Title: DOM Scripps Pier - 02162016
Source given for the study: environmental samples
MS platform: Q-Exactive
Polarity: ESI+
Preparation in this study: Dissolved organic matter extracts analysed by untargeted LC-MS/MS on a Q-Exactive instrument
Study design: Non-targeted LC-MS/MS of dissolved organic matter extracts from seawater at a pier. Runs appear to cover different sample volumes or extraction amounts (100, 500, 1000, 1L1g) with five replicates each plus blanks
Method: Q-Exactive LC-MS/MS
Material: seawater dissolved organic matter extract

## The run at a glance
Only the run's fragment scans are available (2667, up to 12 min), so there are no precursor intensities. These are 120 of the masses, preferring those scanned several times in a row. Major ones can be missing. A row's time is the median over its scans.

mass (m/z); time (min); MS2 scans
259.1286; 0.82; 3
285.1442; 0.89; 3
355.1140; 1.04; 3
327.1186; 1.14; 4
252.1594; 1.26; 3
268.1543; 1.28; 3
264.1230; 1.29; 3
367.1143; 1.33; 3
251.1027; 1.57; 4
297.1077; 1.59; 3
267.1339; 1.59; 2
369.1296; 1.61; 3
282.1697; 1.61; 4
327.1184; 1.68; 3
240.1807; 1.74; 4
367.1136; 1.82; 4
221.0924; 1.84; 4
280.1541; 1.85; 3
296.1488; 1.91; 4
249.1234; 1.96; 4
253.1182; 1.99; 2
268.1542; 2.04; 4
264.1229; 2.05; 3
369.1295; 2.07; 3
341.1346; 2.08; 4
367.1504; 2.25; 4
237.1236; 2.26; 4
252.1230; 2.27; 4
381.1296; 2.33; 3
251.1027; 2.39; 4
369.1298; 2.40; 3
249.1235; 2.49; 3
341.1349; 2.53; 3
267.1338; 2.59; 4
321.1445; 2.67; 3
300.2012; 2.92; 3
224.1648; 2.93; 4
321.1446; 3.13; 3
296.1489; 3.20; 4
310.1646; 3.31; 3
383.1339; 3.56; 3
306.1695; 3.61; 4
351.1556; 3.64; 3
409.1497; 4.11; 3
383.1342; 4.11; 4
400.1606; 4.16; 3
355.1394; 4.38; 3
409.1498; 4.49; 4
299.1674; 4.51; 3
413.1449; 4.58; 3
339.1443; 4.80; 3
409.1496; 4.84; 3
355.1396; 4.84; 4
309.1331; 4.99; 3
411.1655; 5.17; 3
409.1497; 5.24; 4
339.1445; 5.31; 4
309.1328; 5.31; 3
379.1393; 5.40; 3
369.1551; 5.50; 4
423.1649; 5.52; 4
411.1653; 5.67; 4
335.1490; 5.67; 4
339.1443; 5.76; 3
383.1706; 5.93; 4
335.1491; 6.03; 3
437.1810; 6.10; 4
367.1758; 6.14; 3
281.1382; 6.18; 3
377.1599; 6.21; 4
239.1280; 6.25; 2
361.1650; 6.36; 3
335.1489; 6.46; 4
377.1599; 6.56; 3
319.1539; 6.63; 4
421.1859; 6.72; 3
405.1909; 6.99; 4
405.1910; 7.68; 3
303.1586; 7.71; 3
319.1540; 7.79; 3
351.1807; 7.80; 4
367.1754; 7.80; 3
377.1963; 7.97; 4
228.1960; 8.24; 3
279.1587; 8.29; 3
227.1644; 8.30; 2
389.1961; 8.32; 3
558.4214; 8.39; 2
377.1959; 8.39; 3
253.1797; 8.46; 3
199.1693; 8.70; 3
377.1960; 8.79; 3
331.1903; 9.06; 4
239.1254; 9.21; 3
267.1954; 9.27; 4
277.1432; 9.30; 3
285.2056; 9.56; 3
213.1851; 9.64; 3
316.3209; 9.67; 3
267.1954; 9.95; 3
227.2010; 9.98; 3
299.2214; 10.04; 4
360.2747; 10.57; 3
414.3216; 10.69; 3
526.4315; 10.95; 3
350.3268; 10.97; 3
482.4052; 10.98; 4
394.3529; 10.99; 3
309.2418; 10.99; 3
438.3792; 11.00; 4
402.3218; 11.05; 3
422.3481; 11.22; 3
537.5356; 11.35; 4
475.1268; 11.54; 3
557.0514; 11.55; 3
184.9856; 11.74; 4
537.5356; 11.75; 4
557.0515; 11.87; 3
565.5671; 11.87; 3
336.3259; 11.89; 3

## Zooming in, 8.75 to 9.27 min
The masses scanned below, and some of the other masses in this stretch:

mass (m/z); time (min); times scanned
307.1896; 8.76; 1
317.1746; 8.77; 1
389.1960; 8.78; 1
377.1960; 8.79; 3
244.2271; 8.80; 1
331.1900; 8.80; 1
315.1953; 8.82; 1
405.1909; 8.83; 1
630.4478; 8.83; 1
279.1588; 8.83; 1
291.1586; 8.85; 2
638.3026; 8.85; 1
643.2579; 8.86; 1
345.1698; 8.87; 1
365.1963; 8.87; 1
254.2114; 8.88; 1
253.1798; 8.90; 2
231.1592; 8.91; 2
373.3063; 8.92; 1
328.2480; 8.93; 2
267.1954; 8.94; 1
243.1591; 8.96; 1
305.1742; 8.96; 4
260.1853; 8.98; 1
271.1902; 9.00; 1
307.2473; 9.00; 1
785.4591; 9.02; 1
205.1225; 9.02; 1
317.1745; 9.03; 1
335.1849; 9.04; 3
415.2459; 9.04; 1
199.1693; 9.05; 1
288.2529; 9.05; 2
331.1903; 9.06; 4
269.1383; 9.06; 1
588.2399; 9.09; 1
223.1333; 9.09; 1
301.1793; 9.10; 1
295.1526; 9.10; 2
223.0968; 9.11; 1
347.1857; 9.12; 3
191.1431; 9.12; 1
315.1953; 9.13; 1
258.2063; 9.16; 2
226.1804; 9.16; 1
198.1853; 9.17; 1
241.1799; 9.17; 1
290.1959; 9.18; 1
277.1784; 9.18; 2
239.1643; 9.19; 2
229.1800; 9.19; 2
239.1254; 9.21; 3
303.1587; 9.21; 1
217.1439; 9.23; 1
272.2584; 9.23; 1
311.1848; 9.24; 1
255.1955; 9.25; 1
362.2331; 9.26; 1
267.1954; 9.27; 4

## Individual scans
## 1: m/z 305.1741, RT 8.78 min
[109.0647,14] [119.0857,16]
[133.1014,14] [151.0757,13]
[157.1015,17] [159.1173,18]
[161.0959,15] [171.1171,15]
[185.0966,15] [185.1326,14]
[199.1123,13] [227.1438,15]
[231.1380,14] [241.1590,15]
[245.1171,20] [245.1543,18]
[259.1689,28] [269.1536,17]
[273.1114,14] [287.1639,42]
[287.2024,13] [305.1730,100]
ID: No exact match. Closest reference: parthenolide, C=C1C(=O)OC2C1CCC(C)=CCCC1(C)OC21 ([M+H]+ 249.1485), shifted by +56.0262 (+C3H4O). (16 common, 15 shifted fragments) Likely C18H24O4, observed as [M+H]+. The scaffold is a hypothesis.
Peak formulas, by exact mass:
  109.0647 C7H9O+
  119.0857 C9H11+
  133.1014 C10H13+
  151.0757 C9H11O2+
  157.1015 C12H13+
  159.1173 C12H15+
  161.0959 C11H13O+
  171.1171 C13H15+
  185.0966 C13H13O+
  185.1326 C14H17+
  199.1123 C14H15O+
  227.1438 C16H19O+
  231.1380 C15H19O2+
  241.1590 C17H21O+
  245.1171 C15H17O3+
  245.1543 C16H21O2+
  259.1689 C17H23O2+
  269.1536 C18H21O2+
  287.1639 C18H23O3+
  305.1730 precursor

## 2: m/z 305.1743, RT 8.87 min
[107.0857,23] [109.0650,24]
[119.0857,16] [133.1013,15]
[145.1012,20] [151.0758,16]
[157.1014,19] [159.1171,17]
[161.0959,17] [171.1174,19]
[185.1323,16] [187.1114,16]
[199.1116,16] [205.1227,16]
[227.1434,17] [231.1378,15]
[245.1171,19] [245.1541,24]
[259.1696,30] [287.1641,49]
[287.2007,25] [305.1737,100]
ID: Composition C18H25O4+; not identified further. Estimated probability 0.91.
Peak formulas, by exact mass:
  107.0857 C8H11+
  109.0650 C7H9O+
  119.0857 C9H11+
  133.1013 C10H13+
  145.1012 C11H13+
  151.0758 C9H11O2+
  157.1014 C12H13+
  159.1171 C12H15+
  161.0959 C11H13O+
  171.1174 C13H15+
  185.1323 C14H17+
  187.1114 C13H15O+
  199.1116 C14H15O+
  205.1227 C13H17O2+
  227.1434 C16H19O+
  231.1378 C15H19O2+
  245.1171 C15H17O3+
  245.1541 C16H21O2+
  259.1696 C17H23O2+
  287.1641 C18H23O3+
  305.1737 precursor

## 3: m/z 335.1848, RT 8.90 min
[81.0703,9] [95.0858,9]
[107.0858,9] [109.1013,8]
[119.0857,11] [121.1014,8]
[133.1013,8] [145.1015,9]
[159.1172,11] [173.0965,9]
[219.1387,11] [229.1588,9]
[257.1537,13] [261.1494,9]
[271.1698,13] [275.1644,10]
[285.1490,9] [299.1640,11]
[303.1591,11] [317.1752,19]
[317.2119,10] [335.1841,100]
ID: Composition C19H27O5+; not identified further. Estimated probability 1.00.
Peak formulas, by exact mass:
  81.0703 C6H9+
  95.0858 C7H11+
  107.0858 C8H11+
  109.1013 C8H13+
  119.0857 C9H11+
  121.1014 C9H13+
  133.1013 C10H13+
  145.1015 C11H13+
  159.1172 C12H15+
  173.0965 C12H13O+
  219.1387 C14H19O2+
  229.1588 C16H21O+
  257.1537 C17H21O2+
  261.1494 C16H21O3+
  271.1698 C18H23O2+
  275.1644 C17H23O3+
  285.1490 C18H21O3+
  299.1640 C19H23O3+
  303.1591 C18H23O4+
  317.1752 C19H25O4+
  335.1841 precursor

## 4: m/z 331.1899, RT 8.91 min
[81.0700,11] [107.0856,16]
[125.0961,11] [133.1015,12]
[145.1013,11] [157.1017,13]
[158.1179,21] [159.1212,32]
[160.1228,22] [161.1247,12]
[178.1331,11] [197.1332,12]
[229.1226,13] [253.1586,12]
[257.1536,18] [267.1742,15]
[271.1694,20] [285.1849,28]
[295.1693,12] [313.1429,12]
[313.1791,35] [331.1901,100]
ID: Composition C20H27O4+; not identified further. Estimated probability 0.99.
Peak formulas, by exact mass:
  81.0700 C6H9+
  107.0856 C8H11+
  125.0961 C8H13O+
  133.1015 C10H13+
  145.1013 C11H13+
  157.1017 C12H13+
  197.1332 C15H17+
  229.1226 C15H17O2+
  253.1586 C18H21O+
  257.1536 C17H21O2+
  267.1742 C19H23O+
  271.1694 C18H23O2+
  285.1849 C19H25O2+
  295.1693 C20H23O2+
  313.1791 C20H25O3+
  331.1901 precursor

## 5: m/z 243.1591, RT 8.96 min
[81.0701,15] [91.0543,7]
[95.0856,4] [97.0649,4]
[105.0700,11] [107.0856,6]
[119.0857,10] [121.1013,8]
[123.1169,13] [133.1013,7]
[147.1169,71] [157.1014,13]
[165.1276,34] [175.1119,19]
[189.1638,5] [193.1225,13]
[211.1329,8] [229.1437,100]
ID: Tentatively the lipid FA 12:2;O2 methyl ester (C13H22O4, [M+H]+). Estimated probability 0.55.
Peak formulas, by exact mass:
  81.0701 C6H9+
  91.0543 C7H7+
  95.0856 C7H11+
  97.0649 C6H9O+
  105.0700 C8H9+
  107.0856 C8H11+
  119.0857 C9H11+
  121.1013 C9H13+
  123.1169 C9H15+
  133.1013 C10H13+
  147.1169 C11H15+
  157.1014 C12H13+
  165.1276 C11H17O+
  175.1119 C12H15O+
  193.1225 C12H17O2+
  211.1329 C12H19O3+
  229.1437 C12H21O4+

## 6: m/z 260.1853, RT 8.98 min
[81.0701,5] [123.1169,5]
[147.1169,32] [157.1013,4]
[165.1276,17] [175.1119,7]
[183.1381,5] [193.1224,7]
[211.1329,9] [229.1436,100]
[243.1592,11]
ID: Appears at about the same time as scan 5, and together they fit one molecule, C13H22O4, as [M+H]+ there and [M+NH4]+ here. That would make the ion C13H26NO4+.
Peak formulas, by exact mass:
  81.0701 C6H9+
  123.1169 C9H15+
  147.1169 C11H15+
  157.1013 C12H13+
  165.1276 C11H17O+
  175.1119 C12H15O+
  183.1381 C11H19O2+
  193.1224 C12H17O2+
  211.1329 C12H19O3+
  229.1436 C12H21O4+
  243.1592 C13H23O4+

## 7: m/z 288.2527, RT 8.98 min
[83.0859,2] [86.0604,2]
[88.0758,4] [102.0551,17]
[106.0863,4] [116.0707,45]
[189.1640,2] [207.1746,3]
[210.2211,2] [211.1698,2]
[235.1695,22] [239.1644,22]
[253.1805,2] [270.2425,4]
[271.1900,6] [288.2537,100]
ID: Tentative composition C16H34NO3+. A better scan would help confirm this. Estimated probability 0.81.
Peak formulas, by exact mass:
  83.0859 C6H11+
  86.0604 C4H8NO+
  88.0758 C4H10NO+
  102.0551 C4H8NO2+
  106.0863 C4H12NO2+
  116.0707 C5H10NO2+
  189.1640 C14H21+
  207.1746 C14H23O+
  210.2211 C14H28N+
  211.1698 C13H23O2+
  270.2425 C16H32NO2+
  288.2537 precursor

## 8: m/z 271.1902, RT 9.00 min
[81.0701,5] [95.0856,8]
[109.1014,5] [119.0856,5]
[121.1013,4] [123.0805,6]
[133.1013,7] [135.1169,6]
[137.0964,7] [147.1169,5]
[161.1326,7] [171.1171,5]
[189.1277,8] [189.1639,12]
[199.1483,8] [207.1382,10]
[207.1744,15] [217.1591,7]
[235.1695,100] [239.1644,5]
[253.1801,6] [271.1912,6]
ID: Tentatively the lipid FA 15:2;O2 (C15H26O4, [M+H]+). Estimated probability 0.59.
Peak formulas, by exact mass:
  81.0701 C6H9+
  95.0856 C7H11+
  109.1014 C8H13+
  119.0856 C9H11+
  121.1013 C9H13+
  123.0805 C8H11O+
  133.1013 C10H13+
  135.1169 C10H15+
  137.0964 C9H13O+
  147.1169 C11H15+
  161.1326 C12H17+
  171.1171 C13H15+
  189.1277 C13H17O+
  189.1639 C14H21+
  199.1483 C15H19+
  207.1382 C13H19O2+
  207.1744 C14H23O+
  217.1591 C15H21O+
  235.1695 C15H23O2+
  239.1644 C14H23O3+
  253.1801 C15H25O3+
  271.1912 precursor

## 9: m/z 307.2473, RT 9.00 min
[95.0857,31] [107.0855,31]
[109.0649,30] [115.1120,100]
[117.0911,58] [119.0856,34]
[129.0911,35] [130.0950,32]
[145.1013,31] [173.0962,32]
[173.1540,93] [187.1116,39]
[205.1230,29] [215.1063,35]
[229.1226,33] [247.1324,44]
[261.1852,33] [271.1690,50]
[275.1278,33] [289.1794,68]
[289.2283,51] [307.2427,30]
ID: Composition C16H35O5+; not identified further. A better scan would help confirm this.

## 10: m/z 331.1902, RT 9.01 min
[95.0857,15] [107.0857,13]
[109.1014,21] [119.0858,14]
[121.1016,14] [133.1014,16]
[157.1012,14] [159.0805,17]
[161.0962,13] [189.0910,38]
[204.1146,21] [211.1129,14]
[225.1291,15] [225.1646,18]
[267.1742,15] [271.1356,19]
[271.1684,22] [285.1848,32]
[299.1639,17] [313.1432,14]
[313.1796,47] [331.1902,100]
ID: Composition C20H27O4+; not identified further. Estimated probability 1.00.
Peak formulas, by exact mass:
  95.0857 C7H11+
  107.0857 C8H11+
  109.1014 C8H13+
  119.0858 C9H11+
  121.1016 C9H13+
  133.1014 C10H13+
  157.1012 C12H13+
  159.0805 C11H11O+
  161.0962 C11H13O+
  189.0910 C12H13O2+
  204.1146 C13H16O2+•
  211.1129 C15H15O+
  225.1646 C17H21+
  267.1742 C19H23O+
  285.1848 C19H25O2+
  299.1639 C19H23O3+
  313.1796 C20H25O3+
  331.1902 precursor

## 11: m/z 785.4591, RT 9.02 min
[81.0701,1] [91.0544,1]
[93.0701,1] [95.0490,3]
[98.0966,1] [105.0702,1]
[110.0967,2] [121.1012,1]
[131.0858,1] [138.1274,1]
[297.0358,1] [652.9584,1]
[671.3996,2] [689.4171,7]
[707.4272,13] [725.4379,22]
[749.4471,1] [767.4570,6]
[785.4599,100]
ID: Precursor loses C2H4O2 to 725.4379. Low-mass fragments fit 138.1274 C9H16N+, 131.0858 C10H11+, 121.1012 C9H13+, 110.0967 C7H12N+, 98.0966 C6H12N+, 95.0490 C6H7O+, 81.0701 C6H9+. No confident formula. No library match.

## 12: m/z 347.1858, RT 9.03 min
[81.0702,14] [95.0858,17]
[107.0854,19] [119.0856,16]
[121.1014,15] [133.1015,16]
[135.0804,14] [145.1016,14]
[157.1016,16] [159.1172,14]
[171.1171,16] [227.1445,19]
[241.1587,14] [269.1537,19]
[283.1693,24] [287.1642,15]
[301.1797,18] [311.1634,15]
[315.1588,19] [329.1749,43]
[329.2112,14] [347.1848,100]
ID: Composition C20H27O5+; not identified further. Estimated probability 0.99.
Peak formulas, by exact mass:
  81.0702 C6H9+
  95.0858 C7H11+
  107.0854 C8H11+
  119.0856 C9H11+
  121.1014 C9H13+
  133.1015 C10H13+
  135.0804 C9H11O+
  145.1016 C11H13+
  157.1016 C12H13+
  159.1172 C12H15+
  171.1171 C13H15+
  241.1587 C17H21O+
  269.1537 C18H21O2+
  283.1693 C19H23O2+
  287.1642 C18H23O3+
  301.1797 C19H25O3+
  311.1634 C20H23O3+
  315.1588 C19H23O4+
  329.1749 C20H25O4+
  347.1848 precursor

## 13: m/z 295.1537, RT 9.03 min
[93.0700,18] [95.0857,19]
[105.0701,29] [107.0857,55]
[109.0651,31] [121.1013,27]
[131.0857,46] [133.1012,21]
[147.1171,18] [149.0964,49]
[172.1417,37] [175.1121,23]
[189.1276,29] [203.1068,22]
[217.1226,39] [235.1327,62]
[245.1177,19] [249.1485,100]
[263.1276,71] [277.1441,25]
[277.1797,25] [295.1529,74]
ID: Likely formula C16H22O5 ([M+H]+, ion C16H23O5+). Estimated probability 0.83.
Peak formulas, by exact mass:
  93.0700 C7H9+
  95.0857 C7H11+
  105.0701 C8H9+
  107.0857 C8H11+
  109.0651 C7H9O+
  121.1013 C9H13+
  131.0857 C10H11+
  133.1012 C10H13+
  147.1171 C11H15+
  149.0964 C10H13O+
  175.1121 C12H15O+
  189.1276 C13H17O+
  203.1068 C13H15O2+
  217.1226 C14H17O2+
  235.1327 C14H19O3+
  245.1177 C15H17O3+
  249.1485 C15H21O3+
  263.1276 C15H19O4+
  277.1441 C16H21O4+
  295.1529 precursor

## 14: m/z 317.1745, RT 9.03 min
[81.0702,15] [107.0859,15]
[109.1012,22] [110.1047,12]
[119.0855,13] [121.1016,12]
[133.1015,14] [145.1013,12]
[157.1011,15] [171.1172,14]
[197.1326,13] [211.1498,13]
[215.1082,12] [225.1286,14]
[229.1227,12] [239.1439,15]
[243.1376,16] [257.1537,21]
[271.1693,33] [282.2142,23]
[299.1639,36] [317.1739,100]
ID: Likely formula C19H24O4 ([M+H]+, ion C19H25O4+). Estimated probability 0.72.
Peak formulas, by exact mass:
  81.0702 C6H9+
  107.0859 C8H11+
  109.1012 C8H13+
  119.0855 C9H11+
  121.1016 C9H13+
  133.1015 C10H13+
  145.1013 C11H13+
  157.1011 C12H13+
  171.1172 C13H15+
  197.1326 C15H17+
  225.1286 C16H17O+
  229.1227 C15H17O2+
  239.1439 C17H19O+
  243.1376 C16H19O2+
  257.1537 C17H21O2+
  271.1693 C18H23O2+
  299.1639 C19H23O3+
  317.1739 precursor

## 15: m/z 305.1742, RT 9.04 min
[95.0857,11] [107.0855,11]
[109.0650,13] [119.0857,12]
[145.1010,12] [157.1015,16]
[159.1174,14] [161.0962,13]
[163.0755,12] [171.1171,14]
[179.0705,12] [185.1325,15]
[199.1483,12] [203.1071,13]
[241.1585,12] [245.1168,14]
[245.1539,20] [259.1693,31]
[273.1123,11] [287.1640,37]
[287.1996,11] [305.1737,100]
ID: Composition C18H25O4+; not identified further. Estimated probability 1.00.
Peak formulas, by exact mass:
  95.0857 C7H11+
  107.0855 C8H11+
  109.0650 C7H9O+
  119.0857 C9H11+
  145.1010 C11H13+
  157.1015 C12H13+
  159.1174 C12H15+
  161.0962 C11H13O+
  163.0755 C10H11O2+
  171.1171 C13H15+
  179.0705 C10H11O3+
  185.1325 C14H17+
  199.1483 C15H19+
  203.1071 C13H15O2+
  241.1585 C17H21O+
  245.1168 C15H17O3+
  245.1539 C16H21O2+
  259.1693 C17H23O2+
  287.1640 C18H23O3+
  305.1737 precursor

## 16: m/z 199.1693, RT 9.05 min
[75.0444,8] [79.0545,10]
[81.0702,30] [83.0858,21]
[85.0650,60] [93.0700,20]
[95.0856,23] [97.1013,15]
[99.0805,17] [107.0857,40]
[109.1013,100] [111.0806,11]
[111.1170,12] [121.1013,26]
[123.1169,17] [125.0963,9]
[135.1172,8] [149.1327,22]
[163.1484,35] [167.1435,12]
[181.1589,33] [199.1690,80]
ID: Composition C12H23O2+; not identified further. Estimated probability 1.00.
Peak formulas, by exact mass:
  75.0444 C3H7O2+
  79.0545 C6H7+
  81.0702 C6H9+
  83.0858 C6H11+
  85.0650 C5H9O+
  93.0700 C7H9+
  95.0856 C7H11+
  97.1013 C7H13+
  99.0805 C6H11O+
  107.0857 C8H11+
  109.1013 C8H13+
  111.0806 C7H11O+
  111.1170 C8H15+
  121.1013 C9H13+
  123.1169 C9H15+
  125.0963 C8H13O+
  135.1172 C10H15+
  149.1327 C11H17+
  163.1484 C12H19+
  167.1435 C11H19O+
  181.1589 C12H21O+
  199.1690 precursor

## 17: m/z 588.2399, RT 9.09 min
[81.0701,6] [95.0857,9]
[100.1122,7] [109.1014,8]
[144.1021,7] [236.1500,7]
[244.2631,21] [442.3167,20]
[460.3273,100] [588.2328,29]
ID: Low-mass fragments fit 144.1021 C7H14NO2+, 109.1014 C8H13+, 100.1122 C6H14N+, 95.0857 C7H11+, 81.0701 C6H9+. No confident formula. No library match.

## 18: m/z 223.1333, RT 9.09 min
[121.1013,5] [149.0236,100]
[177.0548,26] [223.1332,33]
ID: Likely formula C13H18O3 ([M+H]+, ion C13H19O3+). Much of the strong signal is not assigned to this ion.

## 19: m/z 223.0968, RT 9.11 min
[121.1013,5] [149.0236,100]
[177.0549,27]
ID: Tentatively Diethyl phthalate, CCOC(=O)c1ccccc1C(=O)OCC or a related isomer (C12H14O4, [M+H]+). Estimated probability 0.59.
Peak formulas, by exact mass:
  121.1013 C9H13+
  149.0236 C8H5O3+
  177.0549 C10H9O3+
Chance of each structure for C12H14O4 [M+H]+:
  Diethyl phthalate, CCOC(=O)c1ccccc1C(=O)OCC, p=0.46
  not listed, p=0.54

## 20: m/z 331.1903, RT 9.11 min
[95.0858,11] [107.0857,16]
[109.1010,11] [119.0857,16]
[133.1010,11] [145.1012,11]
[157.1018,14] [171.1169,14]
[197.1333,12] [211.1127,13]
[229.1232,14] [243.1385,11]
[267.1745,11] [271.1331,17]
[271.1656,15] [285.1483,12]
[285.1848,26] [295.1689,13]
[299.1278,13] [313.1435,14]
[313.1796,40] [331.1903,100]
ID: Composition C20H27O4+; not identified further. Estimated probability 0.99.
Peak formulas, by exact mass:
  95.0858 C7H11+
  107.0857 C8H11+
  109.1010 C8H13+
  119.0857 C9H11+
  133.1010 C10H13+
  145.1012 C11H13+
  157.1018 C12H13+
  171.1169 C13H15+
  197.1333 C15H17+
  211.1127 C15H15O+
  229.1232 C15H17O2+
  243.1385 C16H19O2+
  267.1745 C19H23O+
  271.1331 C17H19O3+
  285.1483 C18H21O3+
  285.1848 C19H25O2+
  295.1689 C20H23O2+
  313.1796 C20H25O3+
  331.1903 precursor

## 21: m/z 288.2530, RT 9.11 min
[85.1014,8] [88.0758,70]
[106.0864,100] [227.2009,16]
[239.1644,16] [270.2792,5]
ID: Lauryl diethanolamide, CCCCCCCCCCCC(=O)N(CCO)CCO or a close isomer (C16H33NO3, [M+H]+). Estimated probability 0.98.
Peak formulas, by exact mass:
  85.1014 C6H13+
  88.0758 C4H10NO+
  106.0864 C4H12NO2+
  227.2009 C14H27O2+
Chance of each structure for C16H33NO3 [M+H]+:
  Lauryl diethanolamide, CCCCCCCCCCCC(=O)N(CCO)CCO, p=0.11
  not listed, p=0.89

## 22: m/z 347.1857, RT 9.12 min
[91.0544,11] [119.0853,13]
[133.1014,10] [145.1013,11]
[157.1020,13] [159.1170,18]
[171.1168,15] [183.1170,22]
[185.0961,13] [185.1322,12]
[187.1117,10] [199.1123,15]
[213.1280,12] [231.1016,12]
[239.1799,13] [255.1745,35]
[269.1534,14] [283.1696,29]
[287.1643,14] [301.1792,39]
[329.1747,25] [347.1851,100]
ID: Composition C20H27O5+; not identified further. Estimated probability 1.00.
Peak formulas, by exact mass:
  91.0544 C7H7+
  119.0853 C9H11+
  133.1014 C10H13+
  145.1013 C11H13+
  157.1020 C12H13+
  159.1170 C12H15+
  171.1168 C13H15+
  183.1170 C14H15+
  185.0961 C13H13O+
  185.1322 C14H17+
  187.1117 C13H15O+
  199.1123 C14H15O+
  213.1280 C15H17O+
  231.1016 C14H15O3+
  239.1799 C18H23+
  255.1745 C18H23O+
  269.1534 C18H21O2+
  283.1696 C19H23O2+
  287.1643 C18H23O3+
  301.1792 C19H25O3+
  329.1747 C20H25O4+
  347.1851 precursor

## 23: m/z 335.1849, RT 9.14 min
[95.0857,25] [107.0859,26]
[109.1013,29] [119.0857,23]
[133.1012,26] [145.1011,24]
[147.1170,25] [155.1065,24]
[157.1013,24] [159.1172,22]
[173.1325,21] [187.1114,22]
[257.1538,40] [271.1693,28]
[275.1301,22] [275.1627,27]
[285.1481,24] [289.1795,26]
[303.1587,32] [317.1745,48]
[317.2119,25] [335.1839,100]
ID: Composition C19H27O5+; not identified further. Estimated probability 1.00.
Peak formulas, by exact mass:
  95.0857 C7H11+
  107.0859 C8H11+
  109.1013 C8H13+
  119.0857 C9H11+
  133.1012 C10H13+
  145.1011 C11H13+
  147.1170 C11H15+
  155.1065 C9H15O2+
  157.1013 C12H13+
  159.1172 C12H15+
  173.1325 C13H17+
  187.1114 C13H15O+
  257.1538 C17H21O2+
  271.1693 C18H23O2+
  285.1481 C18H21O3+
  289.1795 C18H25O3+
  303.1587 C18H23O4+
  317.1745 C19H25O4+
  335.1839 precursor

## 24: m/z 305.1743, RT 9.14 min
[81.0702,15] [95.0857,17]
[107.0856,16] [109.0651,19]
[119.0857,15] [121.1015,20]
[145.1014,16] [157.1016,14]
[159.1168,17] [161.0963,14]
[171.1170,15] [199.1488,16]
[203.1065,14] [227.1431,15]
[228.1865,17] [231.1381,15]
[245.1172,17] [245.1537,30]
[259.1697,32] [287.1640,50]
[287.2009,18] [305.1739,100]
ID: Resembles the [M+H]+ spectrum of parthenolide (C=C1C(=O)OC2C1CCC(C)=CCCC1(C)OC21, m/z 249.1485); the precursor differs by +C3H4O. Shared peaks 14, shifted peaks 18. Formula C18H24O4, [M+H]+. The link is tentative.
Peak formulas, by exact mass:
  81.0702 C6H9+
  95.0857 C7H11+
  107.0856 C8H11+
  109.0651 C7H9O+
  119.0857 C9H11+
  121.1015 C9H13+
  145.1014 C11H13+
  157.1016 C12H13+
  159.1168 C12H15+
  161.0963 C11H13O+
  171.1170 C13H15+
  203.1065 C13H15O2+
  227.1431 C16H19O+
  231.1381 C15H19O2+
  245.1172 C15H17O3+
  245.1537 C16H21O2+
  259.1697 C17H23O2+
  287.1640 C18H23O3+
  305.1739 precursor

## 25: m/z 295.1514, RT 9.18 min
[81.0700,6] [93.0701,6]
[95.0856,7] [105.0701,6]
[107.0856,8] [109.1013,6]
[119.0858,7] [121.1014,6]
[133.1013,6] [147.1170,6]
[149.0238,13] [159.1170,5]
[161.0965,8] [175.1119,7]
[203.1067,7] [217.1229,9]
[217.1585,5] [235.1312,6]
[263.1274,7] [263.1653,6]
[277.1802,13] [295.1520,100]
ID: Likely formula C14H24O5 ([M+Na]+, ion C14H24NaO5+). This ion alone may not settle the call. Estimated probability 0.89.
Peak formulas, by exact mass:
  81.0700 C6H9+
  93.0701 C7H9+
  95.0856 C7H11+
  105.0701 C8H9+
  107.0856 C8H11+
  109.1013 C8H13+
  119.0858 C9H11+
  121.1014 C9H13+
  133.1013 C10H13+
  147.1170 C11H15+
  159.1170 C12H15+
  161.0965 C11H13O+
  175.1119 C12H15O+
  203.1067 C13H15O2+
  217.1229 C14H17O2+
  235.1312 C12H20NaO3+
  295.1520 precursor

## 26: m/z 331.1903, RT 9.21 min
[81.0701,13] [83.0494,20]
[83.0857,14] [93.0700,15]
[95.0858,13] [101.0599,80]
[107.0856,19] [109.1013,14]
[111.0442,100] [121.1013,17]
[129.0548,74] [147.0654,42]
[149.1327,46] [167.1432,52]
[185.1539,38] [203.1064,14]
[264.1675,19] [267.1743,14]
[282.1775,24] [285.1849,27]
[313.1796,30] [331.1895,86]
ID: Composition C20H27O4+; not identified further. Estimated probability 0.99.
Peak formulas, by exact mass:
  81.0701 C6H9+
  83.0494 C5H7O+
  83.0857 C6H11+
  93.0700 C7H9+
  95.0858 C7H11+
  101.0599 C5H9O2+
  107.0856 C8H11+
  109.1013 C8H13+
  111.0442 C6H7O2+
  121.1013 C9H13+
  129.0548 C6H9O3+
  147.0654 C6H11O4+
  149.1327 C11H17+
  167.1432 C11H19O+
  185.1539 C11H21O2+
  203.1064 C13H15O2+
  267.1743 C19H23O+
  285.1849 C19H25O2+
  313.1796 C20H25O3+
  331.1895 precursor

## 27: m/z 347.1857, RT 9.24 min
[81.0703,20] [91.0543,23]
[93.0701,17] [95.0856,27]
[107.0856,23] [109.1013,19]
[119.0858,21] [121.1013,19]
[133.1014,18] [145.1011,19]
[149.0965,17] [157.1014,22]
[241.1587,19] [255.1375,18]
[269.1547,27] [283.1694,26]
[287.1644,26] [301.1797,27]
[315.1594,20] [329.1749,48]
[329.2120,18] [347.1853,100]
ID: Composition C20H27O5+; not identified further. Estimated probability 1.00.
Peak formulas, by exact mass:
  81.0703 C6H9+
  91.0543 C7H7+
  93.0701 C7H9+
  95.0856 C7H11+
  107.0856 C8H11+
  109.1013 C8H13+
  119.0858 C9H11+
  121.1013 C9H13+
  133.1014 C10H13+
  145.1011 C11H13+
  149.0965 C10H13O+
  157.1014 C12H13+
  241.1587 C17H21O+
  255.1375 C17H19O2+
  269.1547 C18H21O2+
  283.1694 C19H23O2+
  287.1644 C18H23O3+
  301.1797 C19H25O3+
  315.1594 C19H23O4+
  329.1749 C20H25O4+
  347.1853 precursor

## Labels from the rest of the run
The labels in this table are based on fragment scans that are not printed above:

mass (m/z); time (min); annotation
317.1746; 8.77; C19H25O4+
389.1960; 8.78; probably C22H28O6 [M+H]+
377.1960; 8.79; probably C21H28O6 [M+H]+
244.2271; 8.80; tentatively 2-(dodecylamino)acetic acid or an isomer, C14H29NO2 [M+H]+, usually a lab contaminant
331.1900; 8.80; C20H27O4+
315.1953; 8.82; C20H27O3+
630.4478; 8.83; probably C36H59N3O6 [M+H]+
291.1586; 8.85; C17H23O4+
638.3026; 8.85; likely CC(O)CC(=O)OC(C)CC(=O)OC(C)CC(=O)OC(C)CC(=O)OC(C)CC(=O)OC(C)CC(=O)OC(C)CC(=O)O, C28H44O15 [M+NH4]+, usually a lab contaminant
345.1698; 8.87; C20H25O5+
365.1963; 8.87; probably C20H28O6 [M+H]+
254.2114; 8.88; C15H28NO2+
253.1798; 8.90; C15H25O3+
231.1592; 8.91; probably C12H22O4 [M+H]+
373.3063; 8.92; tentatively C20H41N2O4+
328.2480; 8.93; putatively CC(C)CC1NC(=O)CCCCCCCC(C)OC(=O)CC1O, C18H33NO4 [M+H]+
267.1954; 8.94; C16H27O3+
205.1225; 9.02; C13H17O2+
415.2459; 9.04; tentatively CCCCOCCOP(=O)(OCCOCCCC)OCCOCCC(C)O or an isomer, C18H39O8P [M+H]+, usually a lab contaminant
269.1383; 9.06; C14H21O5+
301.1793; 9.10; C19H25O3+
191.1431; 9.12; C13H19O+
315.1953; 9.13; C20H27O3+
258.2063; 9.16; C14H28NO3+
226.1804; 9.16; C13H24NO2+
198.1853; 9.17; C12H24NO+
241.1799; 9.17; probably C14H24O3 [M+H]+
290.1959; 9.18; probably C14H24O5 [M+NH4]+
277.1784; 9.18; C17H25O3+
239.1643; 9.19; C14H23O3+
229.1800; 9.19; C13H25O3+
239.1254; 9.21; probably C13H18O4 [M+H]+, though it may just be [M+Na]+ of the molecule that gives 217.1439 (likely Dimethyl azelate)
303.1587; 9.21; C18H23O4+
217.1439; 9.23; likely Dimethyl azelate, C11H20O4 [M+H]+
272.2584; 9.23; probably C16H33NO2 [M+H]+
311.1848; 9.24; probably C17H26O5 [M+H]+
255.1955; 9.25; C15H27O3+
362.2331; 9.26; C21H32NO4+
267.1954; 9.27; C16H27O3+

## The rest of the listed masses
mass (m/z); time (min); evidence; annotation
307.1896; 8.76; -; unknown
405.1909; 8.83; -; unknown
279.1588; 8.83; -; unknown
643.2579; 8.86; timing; probably [M+Na]+ of the molecule that gives 638.3026 (C28H44O15), usually a lab contaminant
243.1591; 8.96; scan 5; tentatively FA 12:2;O2 methyl ester, C13H22O4 [M+H]+
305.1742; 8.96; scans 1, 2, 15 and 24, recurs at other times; probably C18H24O4 [M+H]+ (perhaps background, or a peak's tail)
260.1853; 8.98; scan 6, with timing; probably [M+NH4]+ of the molecule that gives 243.1591 (tentatively FA 12:2;O2 methyl ester)
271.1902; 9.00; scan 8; tentatively FA 15:2;O2, C15H26O4 [M+H]+
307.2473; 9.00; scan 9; probably C16H35O5+
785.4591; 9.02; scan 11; unknown
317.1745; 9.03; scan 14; probably C19H24O4 [M+H]+
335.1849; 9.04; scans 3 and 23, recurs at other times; C19H27O5+ (perhaps background, or a peak's tail)
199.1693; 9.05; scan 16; C12H23O2+
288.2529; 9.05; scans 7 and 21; Lauryl diethanolamide or an isomer, C16H33NO3 [M+H]+, usually a lab contaminant
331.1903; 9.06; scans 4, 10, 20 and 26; C20H27O4+
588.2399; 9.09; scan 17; unknown
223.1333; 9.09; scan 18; probably C13H18O3 [M+H]+ (the spectrum may be mixed)
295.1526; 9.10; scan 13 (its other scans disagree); probably C16H22O5 [M+H]+
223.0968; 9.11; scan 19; tentatively Diethyl phthalate or an isomer, C12H14O4 [M+H]+, usually a lab contaminant
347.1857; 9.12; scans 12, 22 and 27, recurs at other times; C20H27O5+ (perhaps background, or a peak's tail)

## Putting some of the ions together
- At 8.85 min, 2 masses probably come from one molecule, likely CC(O)CC(=O)OC(C)CC(=O)OC(C)CC(=O)OC(C)CC(=O)OC(C)CC(=O)OC(C)CC(=O)OC(C)CC(=O)O (C28H44O15), usually a lab contaminant: 638.3026 [M+NH4]+ and 643.2579 [M+Na]+.
- At 8.96 min, 2 masses probably come from one molecule, tentatively FA 12:2;O2 methyl ester (C13H22O4): 243.1591 [M+H]+ and 260.1853 [M+NH4]+.